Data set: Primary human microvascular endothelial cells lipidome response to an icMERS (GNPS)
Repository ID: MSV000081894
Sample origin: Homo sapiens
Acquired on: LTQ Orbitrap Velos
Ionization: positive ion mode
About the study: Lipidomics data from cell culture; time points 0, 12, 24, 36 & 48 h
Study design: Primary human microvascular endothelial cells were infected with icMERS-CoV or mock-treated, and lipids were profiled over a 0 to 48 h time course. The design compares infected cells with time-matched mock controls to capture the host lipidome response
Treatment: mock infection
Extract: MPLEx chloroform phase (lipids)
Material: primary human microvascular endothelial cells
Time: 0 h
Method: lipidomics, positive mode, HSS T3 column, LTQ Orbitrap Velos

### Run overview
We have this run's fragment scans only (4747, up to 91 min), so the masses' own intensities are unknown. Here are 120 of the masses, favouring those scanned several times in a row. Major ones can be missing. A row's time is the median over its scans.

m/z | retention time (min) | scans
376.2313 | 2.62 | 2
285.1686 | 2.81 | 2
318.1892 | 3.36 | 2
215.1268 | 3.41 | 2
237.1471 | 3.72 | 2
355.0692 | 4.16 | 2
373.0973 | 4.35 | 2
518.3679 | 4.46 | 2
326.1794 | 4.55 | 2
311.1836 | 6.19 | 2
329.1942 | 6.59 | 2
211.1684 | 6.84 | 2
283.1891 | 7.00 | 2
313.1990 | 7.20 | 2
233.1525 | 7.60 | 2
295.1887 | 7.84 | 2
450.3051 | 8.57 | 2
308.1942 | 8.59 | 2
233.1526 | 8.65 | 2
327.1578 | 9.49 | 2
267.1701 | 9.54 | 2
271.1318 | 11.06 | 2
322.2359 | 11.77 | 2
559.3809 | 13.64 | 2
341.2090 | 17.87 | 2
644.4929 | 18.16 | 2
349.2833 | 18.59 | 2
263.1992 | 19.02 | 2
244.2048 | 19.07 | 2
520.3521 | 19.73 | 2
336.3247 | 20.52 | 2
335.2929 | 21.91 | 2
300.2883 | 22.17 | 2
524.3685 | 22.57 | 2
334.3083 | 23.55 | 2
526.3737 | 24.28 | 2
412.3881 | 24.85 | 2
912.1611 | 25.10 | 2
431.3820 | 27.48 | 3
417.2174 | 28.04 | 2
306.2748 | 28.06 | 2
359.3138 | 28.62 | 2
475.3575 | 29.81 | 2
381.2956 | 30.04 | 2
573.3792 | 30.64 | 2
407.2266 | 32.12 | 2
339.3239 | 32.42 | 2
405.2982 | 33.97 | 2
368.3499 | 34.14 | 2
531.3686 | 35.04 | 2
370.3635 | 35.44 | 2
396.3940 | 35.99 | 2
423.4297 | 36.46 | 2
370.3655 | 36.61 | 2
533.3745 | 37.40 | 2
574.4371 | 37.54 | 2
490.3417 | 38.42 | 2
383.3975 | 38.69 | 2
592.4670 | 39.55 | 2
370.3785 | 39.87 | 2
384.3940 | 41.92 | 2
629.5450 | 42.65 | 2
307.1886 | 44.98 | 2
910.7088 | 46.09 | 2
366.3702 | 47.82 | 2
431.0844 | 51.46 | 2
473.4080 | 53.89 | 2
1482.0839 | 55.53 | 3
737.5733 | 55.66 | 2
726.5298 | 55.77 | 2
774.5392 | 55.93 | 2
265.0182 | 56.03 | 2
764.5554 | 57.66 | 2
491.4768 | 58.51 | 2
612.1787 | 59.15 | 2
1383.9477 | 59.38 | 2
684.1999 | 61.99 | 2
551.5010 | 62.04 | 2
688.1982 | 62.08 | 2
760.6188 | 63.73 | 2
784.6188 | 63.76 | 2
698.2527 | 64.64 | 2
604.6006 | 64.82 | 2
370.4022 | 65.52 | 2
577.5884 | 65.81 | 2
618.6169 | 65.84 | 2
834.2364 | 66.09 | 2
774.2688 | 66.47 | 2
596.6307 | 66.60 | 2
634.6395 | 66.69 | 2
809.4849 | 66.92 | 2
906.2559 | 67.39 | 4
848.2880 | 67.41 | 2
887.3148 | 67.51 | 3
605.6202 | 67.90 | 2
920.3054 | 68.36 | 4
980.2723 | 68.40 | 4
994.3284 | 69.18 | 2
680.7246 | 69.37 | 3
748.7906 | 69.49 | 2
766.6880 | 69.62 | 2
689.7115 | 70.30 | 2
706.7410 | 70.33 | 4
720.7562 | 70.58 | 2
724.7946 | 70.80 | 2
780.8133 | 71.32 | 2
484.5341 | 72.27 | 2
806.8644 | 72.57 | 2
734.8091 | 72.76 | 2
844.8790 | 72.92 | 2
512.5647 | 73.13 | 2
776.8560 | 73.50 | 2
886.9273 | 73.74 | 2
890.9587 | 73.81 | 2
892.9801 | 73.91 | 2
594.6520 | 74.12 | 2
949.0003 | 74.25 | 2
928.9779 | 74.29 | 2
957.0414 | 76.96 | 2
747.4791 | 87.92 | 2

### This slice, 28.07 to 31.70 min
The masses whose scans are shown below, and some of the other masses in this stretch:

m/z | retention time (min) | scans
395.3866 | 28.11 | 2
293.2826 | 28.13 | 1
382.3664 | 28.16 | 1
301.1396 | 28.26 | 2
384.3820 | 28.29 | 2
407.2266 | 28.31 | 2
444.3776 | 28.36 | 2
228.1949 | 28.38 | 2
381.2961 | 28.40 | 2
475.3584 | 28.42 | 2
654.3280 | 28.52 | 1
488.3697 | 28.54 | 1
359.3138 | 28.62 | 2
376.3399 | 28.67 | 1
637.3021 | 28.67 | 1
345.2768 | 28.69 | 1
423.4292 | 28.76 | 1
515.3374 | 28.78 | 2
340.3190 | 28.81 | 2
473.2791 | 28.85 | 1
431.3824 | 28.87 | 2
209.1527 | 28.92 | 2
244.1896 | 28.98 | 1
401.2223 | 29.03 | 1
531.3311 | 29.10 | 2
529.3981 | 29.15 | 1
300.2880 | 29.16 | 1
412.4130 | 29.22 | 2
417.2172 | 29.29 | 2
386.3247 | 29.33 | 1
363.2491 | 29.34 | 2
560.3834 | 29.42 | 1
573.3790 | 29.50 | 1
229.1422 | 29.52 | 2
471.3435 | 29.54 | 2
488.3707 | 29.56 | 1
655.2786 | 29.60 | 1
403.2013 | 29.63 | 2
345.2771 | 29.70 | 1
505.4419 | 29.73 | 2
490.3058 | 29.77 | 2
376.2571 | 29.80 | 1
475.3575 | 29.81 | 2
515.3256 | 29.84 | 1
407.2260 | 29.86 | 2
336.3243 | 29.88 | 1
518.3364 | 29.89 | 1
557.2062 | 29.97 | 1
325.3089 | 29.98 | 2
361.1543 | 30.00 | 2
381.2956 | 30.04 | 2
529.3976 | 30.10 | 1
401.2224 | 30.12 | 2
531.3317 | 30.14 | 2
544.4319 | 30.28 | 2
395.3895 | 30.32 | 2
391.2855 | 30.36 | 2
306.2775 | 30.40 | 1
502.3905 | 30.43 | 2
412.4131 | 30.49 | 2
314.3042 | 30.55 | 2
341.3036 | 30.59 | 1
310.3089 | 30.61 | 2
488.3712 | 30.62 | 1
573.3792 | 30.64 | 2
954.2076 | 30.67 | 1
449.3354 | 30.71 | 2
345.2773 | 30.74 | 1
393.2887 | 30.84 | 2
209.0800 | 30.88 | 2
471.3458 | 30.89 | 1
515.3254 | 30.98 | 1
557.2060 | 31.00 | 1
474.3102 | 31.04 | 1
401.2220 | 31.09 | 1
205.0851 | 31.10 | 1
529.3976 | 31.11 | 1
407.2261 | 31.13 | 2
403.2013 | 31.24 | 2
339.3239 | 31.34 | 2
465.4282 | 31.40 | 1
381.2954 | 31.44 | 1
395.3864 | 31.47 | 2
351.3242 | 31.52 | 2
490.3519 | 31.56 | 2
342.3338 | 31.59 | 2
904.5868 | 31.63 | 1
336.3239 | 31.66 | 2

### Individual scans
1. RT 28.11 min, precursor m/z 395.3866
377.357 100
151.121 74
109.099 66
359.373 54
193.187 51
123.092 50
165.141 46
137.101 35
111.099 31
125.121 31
Composition C26H51O2+; not identified further. This scan alone may not settle the call. Some main peaks are unassigned, so the spectrum may be mixed.

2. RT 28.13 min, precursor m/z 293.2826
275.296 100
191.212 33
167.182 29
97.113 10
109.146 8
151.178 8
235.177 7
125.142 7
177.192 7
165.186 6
Composition C20H37O+; not identified further. This scan alone may not settle the call. Some main peaks are unassigned, so the spectrum may be mixed.

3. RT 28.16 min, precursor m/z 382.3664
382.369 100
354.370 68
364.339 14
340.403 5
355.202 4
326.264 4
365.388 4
Best ion formula, uncertain: C24H48NO2+. This scan alone may not settle the call.
Assigned peaks:
m/z 354.370 C23H48NO+ (CO lost)
m/z 382.369 precursor

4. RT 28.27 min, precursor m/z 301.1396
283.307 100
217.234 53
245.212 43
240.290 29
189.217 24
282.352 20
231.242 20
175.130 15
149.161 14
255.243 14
Best ion formula, uncertain: C16H22NaO4+. This scan alone may not settle the call.

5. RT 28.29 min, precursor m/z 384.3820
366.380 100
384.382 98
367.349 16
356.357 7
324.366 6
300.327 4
Best ion formula, uncertain: C24H50NO2+. Some main peaks are unassigned, so the spectrum may be mixed.

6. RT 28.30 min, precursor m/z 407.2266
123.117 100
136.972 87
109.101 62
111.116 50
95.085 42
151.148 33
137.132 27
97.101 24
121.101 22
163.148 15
Likely formula C20H38O4S2 ([M+H]+, ion C20H39O4S2+).
Assigned peaks:
m/z 95.085 C7H11+
m/z 97.101 C7H13+
m/z 109.101 C8H13+
m/z 111.116 C8H15+
m/z 121.101 C9H13+
m/z 123.117 C9H15+
m/z 136.972 C3H5O2S2+
m/z 137.132 C10H17+
m/z 151.148 C11H19+
m/z 163.148 C12H19+

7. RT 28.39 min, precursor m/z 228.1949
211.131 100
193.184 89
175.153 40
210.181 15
Best ion formula, uncertain: C13H26NO2+. Some main peaks are unassigned, so the spectrum may be mixed.

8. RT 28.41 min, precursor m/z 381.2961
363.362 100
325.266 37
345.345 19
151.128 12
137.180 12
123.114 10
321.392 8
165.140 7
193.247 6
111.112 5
Best ion formula, uncertain: C21H42NaO4+. This ion alone may not settle the call.

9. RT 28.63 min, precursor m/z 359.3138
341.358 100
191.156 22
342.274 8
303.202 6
Composition C21H43O4+; not identified further. This scan alone may not settle the call.

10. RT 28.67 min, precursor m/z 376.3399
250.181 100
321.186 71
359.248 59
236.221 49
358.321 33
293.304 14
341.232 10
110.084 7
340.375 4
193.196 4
Best ion formula, uncertain: C21H46NO4+. This ion alone may not settle the call.

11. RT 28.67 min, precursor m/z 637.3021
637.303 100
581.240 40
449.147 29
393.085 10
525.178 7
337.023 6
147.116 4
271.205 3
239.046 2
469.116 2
Best ion formula, uncertain: C33H51O8P2+.
Assigned peaks:
m/z 147.116 C11H15+
m/z 239.046 C11H12O4P+
m/z 271.205 C19H27O+
m/z 337.023 C11H15O8P2+
m/z 393.085 C15H23O8P2+
m/z 449.147 C19H31O8P2+
m/z 469.116 C21H27O8P2+
m/z 525.178 C25H35O8P2+
m/z 581.240 C29H43O8P2+ (C4H8 lost)
m/z 637.303 precursor
Possible structures for C33H50O8P2 [M+H]+ (probability):
0.41 CC(C)(C)c1ccc(OP2(=O)OCC3(CO2)COP(=O)(Oc2ccc(C(C)(C)C)cc2C(C)(C)C)OC3)c(C(C)(C)C)c1
0.59 none of these

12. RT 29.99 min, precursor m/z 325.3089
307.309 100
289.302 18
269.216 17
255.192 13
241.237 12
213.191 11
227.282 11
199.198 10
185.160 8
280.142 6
Composition C21H41O2+; not identified further. This scan alone may not settle the call. Some main peaks are unassigned, so the spectrum may be mixed.

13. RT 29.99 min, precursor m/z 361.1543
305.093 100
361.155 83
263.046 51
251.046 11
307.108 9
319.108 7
[M+H]+ of C19H21FN2O4; probably nadifloxacin, CC1CCc2c(N3CCC(O)CC3)c(F)cc3c(=O)c(C(=O)O)cn1c23 or a near isomer. This scan alone may not settle the call.
Assigned peaks:
m/z 251.046 C11H8FN2O4+
m/z 263.046 C12H8FN2O4+ (C7H14 lost)
m/z 305.093 C15H14FN2O4+ (C4H8 lost)
m/z 307.108 C15H16FN2O4+ (C4H6 lost)
m/z 319.108 C16H16FN2O4+ (C3H6 lost)
m/z 361.155 precursor
Possible structures for C19H21FN2O4 [M+H]+ (probability):
0.42 nadifloxacin, CC1CCc2c(N3CCC(O)CC3)c(F)cc3c(=O)c(C(=O)O)cn1c23
0.58 none of these

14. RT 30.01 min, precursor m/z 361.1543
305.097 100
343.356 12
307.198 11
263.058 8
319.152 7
Best ion formula, uncertain: C19H22FN2O4+. This scan alone may not settle the call. Some main peaks are unassigned, so the spectrum may be mixed.

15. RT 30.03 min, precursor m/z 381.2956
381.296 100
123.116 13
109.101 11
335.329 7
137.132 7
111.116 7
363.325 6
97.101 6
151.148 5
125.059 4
Best ion formula, uncertain: C21H42NaO4+.
Assigned peaks:
m/z 97.101 C7H13+
m/z 109.101 C8H13+
m/z 111.116 C8H15+
m/z 123.116 C9H15+
m/z 125.059 C7H9O2+
m/z 137.132 C10H17+
m/z 151.148 C11H19+
m/z 381.296 precursor

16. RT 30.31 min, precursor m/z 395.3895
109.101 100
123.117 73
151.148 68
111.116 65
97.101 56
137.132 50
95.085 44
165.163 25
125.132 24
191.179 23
Low-mass fragments fit 165.163 C12H21+, 151.148 C11H19+, 137.132 C10H17+, 125.132 C9H17+, 123.117 C9H15+, 111.116 C8H15+, 109.101 C8H13+, 97.101 C7H13+, 95.085 C7H11+.

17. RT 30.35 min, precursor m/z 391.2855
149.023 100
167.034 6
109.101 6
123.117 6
Low-mass fragments fit 123.117 C9H15+, 109.101 C8H13+. Formula candidates: C21H43O4S+, score 0.40.

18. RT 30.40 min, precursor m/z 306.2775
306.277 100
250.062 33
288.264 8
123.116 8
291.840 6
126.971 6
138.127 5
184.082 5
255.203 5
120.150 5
Best ion formula, uncertain: C20H36NO+.

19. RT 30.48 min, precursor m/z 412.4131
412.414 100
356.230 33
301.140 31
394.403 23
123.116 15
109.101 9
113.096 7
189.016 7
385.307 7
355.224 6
Best ion formula, uncertain: C26H54NO2+. This ion alone may not settle the call.

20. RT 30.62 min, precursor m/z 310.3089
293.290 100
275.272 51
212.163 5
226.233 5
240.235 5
Best ion formula, uncertain: C20H40NO+. Some main peaks are unassigned, so the spectrum may be mixed.

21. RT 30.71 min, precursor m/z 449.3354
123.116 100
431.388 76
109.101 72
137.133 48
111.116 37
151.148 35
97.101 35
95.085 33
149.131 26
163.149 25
Low-mass fragments fit 151.148 C11H19+, 149.131 C11H17+, 137.133 C10H17+, 123.116 C9H15+, 111.116 C8H15+, 109.101 C8H13+, 97.101 C7H13+, 95.085 C7H11+.

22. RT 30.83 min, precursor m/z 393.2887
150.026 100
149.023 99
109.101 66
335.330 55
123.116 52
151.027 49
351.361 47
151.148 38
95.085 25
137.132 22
Low-mass fragments fit 151.148 C11H19+, 137.132 C10H17+, 123.116 C9H15+, 109.101 C8H13+, 95.085 C7H11+.

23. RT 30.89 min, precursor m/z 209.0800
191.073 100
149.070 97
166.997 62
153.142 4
Likely formula C11H12O4 ([M+H]+, ion C11H13O4+). Some main peaks are unassigned, so the spectrum may be mixed.

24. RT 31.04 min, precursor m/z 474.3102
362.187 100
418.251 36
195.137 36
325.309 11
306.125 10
Formula candidates: C28H45NO3P+, score 0.13.

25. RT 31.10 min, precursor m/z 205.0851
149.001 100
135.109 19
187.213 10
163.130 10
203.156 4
Best ion formula, uncertain: C12H13O3+. This scan alone may not settle the call. Some main peaks are unassigned, so the spectrum may be mixed.

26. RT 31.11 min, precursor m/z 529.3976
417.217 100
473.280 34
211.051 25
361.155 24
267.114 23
Best ion formula, uncertain: C32H53N2O4+. This ion alone may not settle the call. Some main peaks are unassigned, so the spectrum may be mixed.

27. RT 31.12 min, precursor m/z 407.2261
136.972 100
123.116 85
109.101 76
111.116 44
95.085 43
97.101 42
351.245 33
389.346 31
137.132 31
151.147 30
Likely formula C20H38O4S2 ([M+H]+, ion C20H39O4S2+).
Assigned peaks:
m/z 95.085 C7H11+
m/z 97.101 C7H13+
m/z 109.101 C8H13+
m/z 111.116 C8H15+
m/z 123.116 C9H15+
m/z 136.972 C3H5O2S2+
m/z 137.132 C10H17+
m/z 151.147 C11H19+

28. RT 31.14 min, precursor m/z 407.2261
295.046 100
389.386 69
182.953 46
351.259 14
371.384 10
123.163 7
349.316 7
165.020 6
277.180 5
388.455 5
Best ion formula, uncertain: C20H39O4S2+. This scan alone may not settle the call. Some main peaks are unassigned, so the spectrum may be mixed.

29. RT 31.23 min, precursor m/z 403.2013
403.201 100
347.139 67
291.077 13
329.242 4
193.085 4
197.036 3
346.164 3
Best ion formula, uncertain: C23H32O4P+.
Assigned peaks:
m/z 197.036 C9H10O3P+
m/z 291.077 C15H16O4P+
m/z 347.139 C19H24O4P+ (C4H8 lost)
m/z 403.201 precursor
Possible structures for C23H31O4P [M+H]+ (probability):
0.23 Cc1cc2c(c(C(C)(C)C)c1)OP(=O)(O)Oc1c(cc(C)cc1C(C)(C)C)C2
0.77 none of these

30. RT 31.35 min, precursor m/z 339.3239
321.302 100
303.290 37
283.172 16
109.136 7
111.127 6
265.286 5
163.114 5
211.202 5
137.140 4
Composition C22H43O2+; not identified further. This scan alone may not settle the call. Some main peaks are unassigned, so the spectrum may be mixed.

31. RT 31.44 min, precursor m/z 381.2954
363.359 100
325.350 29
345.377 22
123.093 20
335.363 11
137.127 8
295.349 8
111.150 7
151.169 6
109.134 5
Best ion formula, uncertain: C21H42NaO4+. This scan alone may not settle the call.

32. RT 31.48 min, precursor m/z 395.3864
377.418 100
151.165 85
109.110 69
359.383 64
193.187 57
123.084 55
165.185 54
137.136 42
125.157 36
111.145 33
Composition C26H51O2+; not identified further. This scan alone may not settle the call. Some main peaks are unassigned, so the spectrum may be mixed.

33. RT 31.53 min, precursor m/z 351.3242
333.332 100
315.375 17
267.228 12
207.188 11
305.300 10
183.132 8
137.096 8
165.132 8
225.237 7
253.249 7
Composition C23H43O2+; not identified further. This scan alone may not settle the call. Some main peaks are unassigned, so the spectrum may be mixed.

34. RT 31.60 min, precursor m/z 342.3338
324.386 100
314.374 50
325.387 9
Best ion formula, uncertain: C21H44NO2+. This scan alone may not settle the call.

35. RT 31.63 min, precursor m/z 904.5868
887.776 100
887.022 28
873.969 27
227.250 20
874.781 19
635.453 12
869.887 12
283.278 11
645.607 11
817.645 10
Best ion formula, uncertain: C47H87NO13P+. Some main peaks are unassigned, so the spectrum may be mixed.

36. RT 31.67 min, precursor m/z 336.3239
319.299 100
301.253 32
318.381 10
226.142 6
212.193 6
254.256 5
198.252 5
Best ion formula, uncertain: C22H42NO+.
Assigned peaks:
m/z 319.299 C22H39O+ (NH3 lost)

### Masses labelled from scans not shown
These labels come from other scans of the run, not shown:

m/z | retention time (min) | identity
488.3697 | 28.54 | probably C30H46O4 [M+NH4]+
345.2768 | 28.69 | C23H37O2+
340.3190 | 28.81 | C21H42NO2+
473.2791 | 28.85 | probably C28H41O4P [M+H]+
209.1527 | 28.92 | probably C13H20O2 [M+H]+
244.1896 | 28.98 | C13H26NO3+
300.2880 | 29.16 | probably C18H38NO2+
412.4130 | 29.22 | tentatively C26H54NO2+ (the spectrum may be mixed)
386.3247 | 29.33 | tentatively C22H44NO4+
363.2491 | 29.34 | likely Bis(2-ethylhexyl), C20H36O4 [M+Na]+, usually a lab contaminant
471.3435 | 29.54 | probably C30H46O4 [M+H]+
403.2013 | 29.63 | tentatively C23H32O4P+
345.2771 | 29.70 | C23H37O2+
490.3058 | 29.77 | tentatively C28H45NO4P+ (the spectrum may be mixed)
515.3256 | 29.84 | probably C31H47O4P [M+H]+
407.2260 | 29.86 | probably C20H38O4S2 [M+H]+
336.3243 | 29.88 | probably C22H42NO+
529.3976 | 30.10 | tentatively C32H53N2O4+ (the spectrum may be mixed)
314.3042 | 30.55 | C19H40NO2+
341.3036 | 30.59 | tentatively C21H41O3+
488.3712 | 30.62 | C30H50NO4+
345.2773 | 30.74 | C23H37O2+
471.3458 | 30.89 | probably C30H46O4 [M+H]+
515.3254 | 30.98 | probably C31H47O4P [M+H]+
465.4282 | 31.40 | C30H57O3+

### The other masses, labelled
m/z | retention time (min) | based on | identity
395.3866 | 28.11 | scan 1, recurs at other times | probably C26H51O2+ (the spectrum may be mixed) (perhaps background, or a peak's tail)
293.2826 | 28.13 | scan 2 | probably C20H37O+ (the spectrum may be mixed)
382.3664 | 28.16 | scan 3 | tentatively C24H48NO2+
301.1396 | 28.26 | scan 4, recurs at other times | tentatively C16H22NaO4+ (perhaps background, or a peak's tail)
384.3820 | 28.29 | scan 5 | tentatively C24H50NO2+ (the spectrum may be mixed)
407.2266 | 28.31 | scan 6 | probably C20H38O4S2 [M+H]+
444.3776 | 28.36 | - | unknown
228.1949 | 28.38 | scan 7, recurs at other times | tentatively C13H26NO2+ (the spectrum may be mixed) (perhaps background, or a peak's tail)
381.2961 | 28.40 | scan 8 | tentatively C21H42NaO4+
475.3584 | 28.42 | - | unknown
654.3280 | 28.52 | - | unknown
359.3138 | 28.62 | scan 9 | probably C21H43O4+
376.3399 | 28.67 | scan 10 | tentatively C21H46NO4+
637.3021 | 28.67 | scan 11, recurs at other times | tentatively C33H51O8P2+ (perhaps background, or a peak's tail)
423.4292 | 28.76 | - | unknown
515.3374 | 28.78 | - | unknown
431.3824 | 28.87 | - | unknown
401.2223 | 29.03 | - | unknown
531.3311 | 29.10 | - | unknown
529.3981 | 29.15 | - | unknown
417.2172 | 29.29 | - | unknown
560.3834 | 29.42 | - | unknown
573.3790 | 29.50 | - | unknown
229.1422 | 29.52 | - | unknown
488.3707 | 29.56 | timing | probably [M+NH4]+ of the molecule that gives 471.3435 (C30H46O4)
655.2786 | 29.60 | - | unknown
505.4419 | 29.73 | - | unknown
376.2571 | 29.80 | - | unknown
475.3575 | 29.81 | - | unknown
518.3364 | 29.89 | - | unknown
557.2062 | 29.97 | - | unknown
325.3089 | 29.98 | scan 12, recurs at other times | probably C21H41O2+ (the spectrum may be mixed) (perhaps background, or a peak's tail)
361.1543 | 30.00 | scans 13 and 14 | likely nadifloxacin or an isomer, C19H21FN2O4 [M+H]+
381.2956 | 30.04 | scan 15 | tentatively C21H42NaO4+
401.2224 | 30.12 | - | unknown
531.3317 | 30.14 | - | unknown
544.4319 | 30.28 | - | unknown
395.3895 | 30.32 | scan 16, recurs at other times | unknown (perhaps background, or a peak's tail)
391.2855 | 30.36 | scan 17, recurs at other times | unknown (perhaps background, or a peak's tail)
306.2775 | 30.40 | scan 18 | tentatively C20H36NO+
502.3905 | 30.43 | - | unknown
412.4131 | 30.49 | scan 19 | tentatively C26H54NO2+
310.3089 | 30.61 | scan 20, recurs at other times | tentatively C20H40NO+ (the spectrum may be mixed) (perhaps background, or a peak's tail)
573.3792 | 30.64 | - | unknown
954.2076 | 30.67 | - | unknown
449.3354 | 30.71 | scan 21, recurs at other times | unknown (perhaps background, or a peak's tail)
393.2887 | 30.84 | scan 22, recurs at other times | unknown (perhaps background, or a peak's tail)
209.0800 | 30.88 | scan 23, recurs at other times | probably C11H12O4 [M+H]+ (the spectrum may be mixed) (perhaps background, or a peak's tail)
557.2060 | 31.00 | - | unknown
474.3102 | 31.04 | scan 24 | unknown
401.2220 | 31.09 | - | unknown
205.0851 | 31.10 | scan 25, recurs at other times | tentatively C12H13O3+ (the spectrum may be mixed) (perhaps background, or a peak's tail)
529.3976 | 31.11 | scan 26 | tentatively C32H53N2O4+ (the spectrum may be mixed)
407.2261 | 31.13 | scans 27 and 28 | probably C20H38O4S2 [M+H]+
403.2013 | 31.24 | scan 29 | tentatively C23H32O4P+
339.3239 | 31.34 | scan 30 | probably C22H43O2+ (the spectrum may be mixed)
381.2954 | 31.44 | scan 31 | tentatively C21H42NaO4+
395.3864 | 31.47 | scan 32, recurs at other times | probably C26H51O2+ (the spectrum may be mixed) (perhaps background, or a peak's tail)
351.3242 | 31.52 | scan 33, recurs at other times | probably C23H43O2+ (the spectrum may be mixed) (perhaps background, or a peak's tail)
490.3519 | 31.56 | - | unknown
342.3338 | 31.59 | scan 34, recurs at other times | tentatively C21H44NO2+ (perhaps background, or a peak's tail)
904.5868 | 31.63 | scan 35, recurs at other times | tentatively C47H87NO13P+ (the spectrum may be mixed) (perhaps background, or a peak's tail)
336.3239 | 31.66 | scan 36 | tentatively C22H42NO+

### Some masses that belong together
- At 29.54 min, 2 masses probably come from one molecule, C30H46O4: 471.3435 [M+H]+ and 488.3707 [M+NH4]+.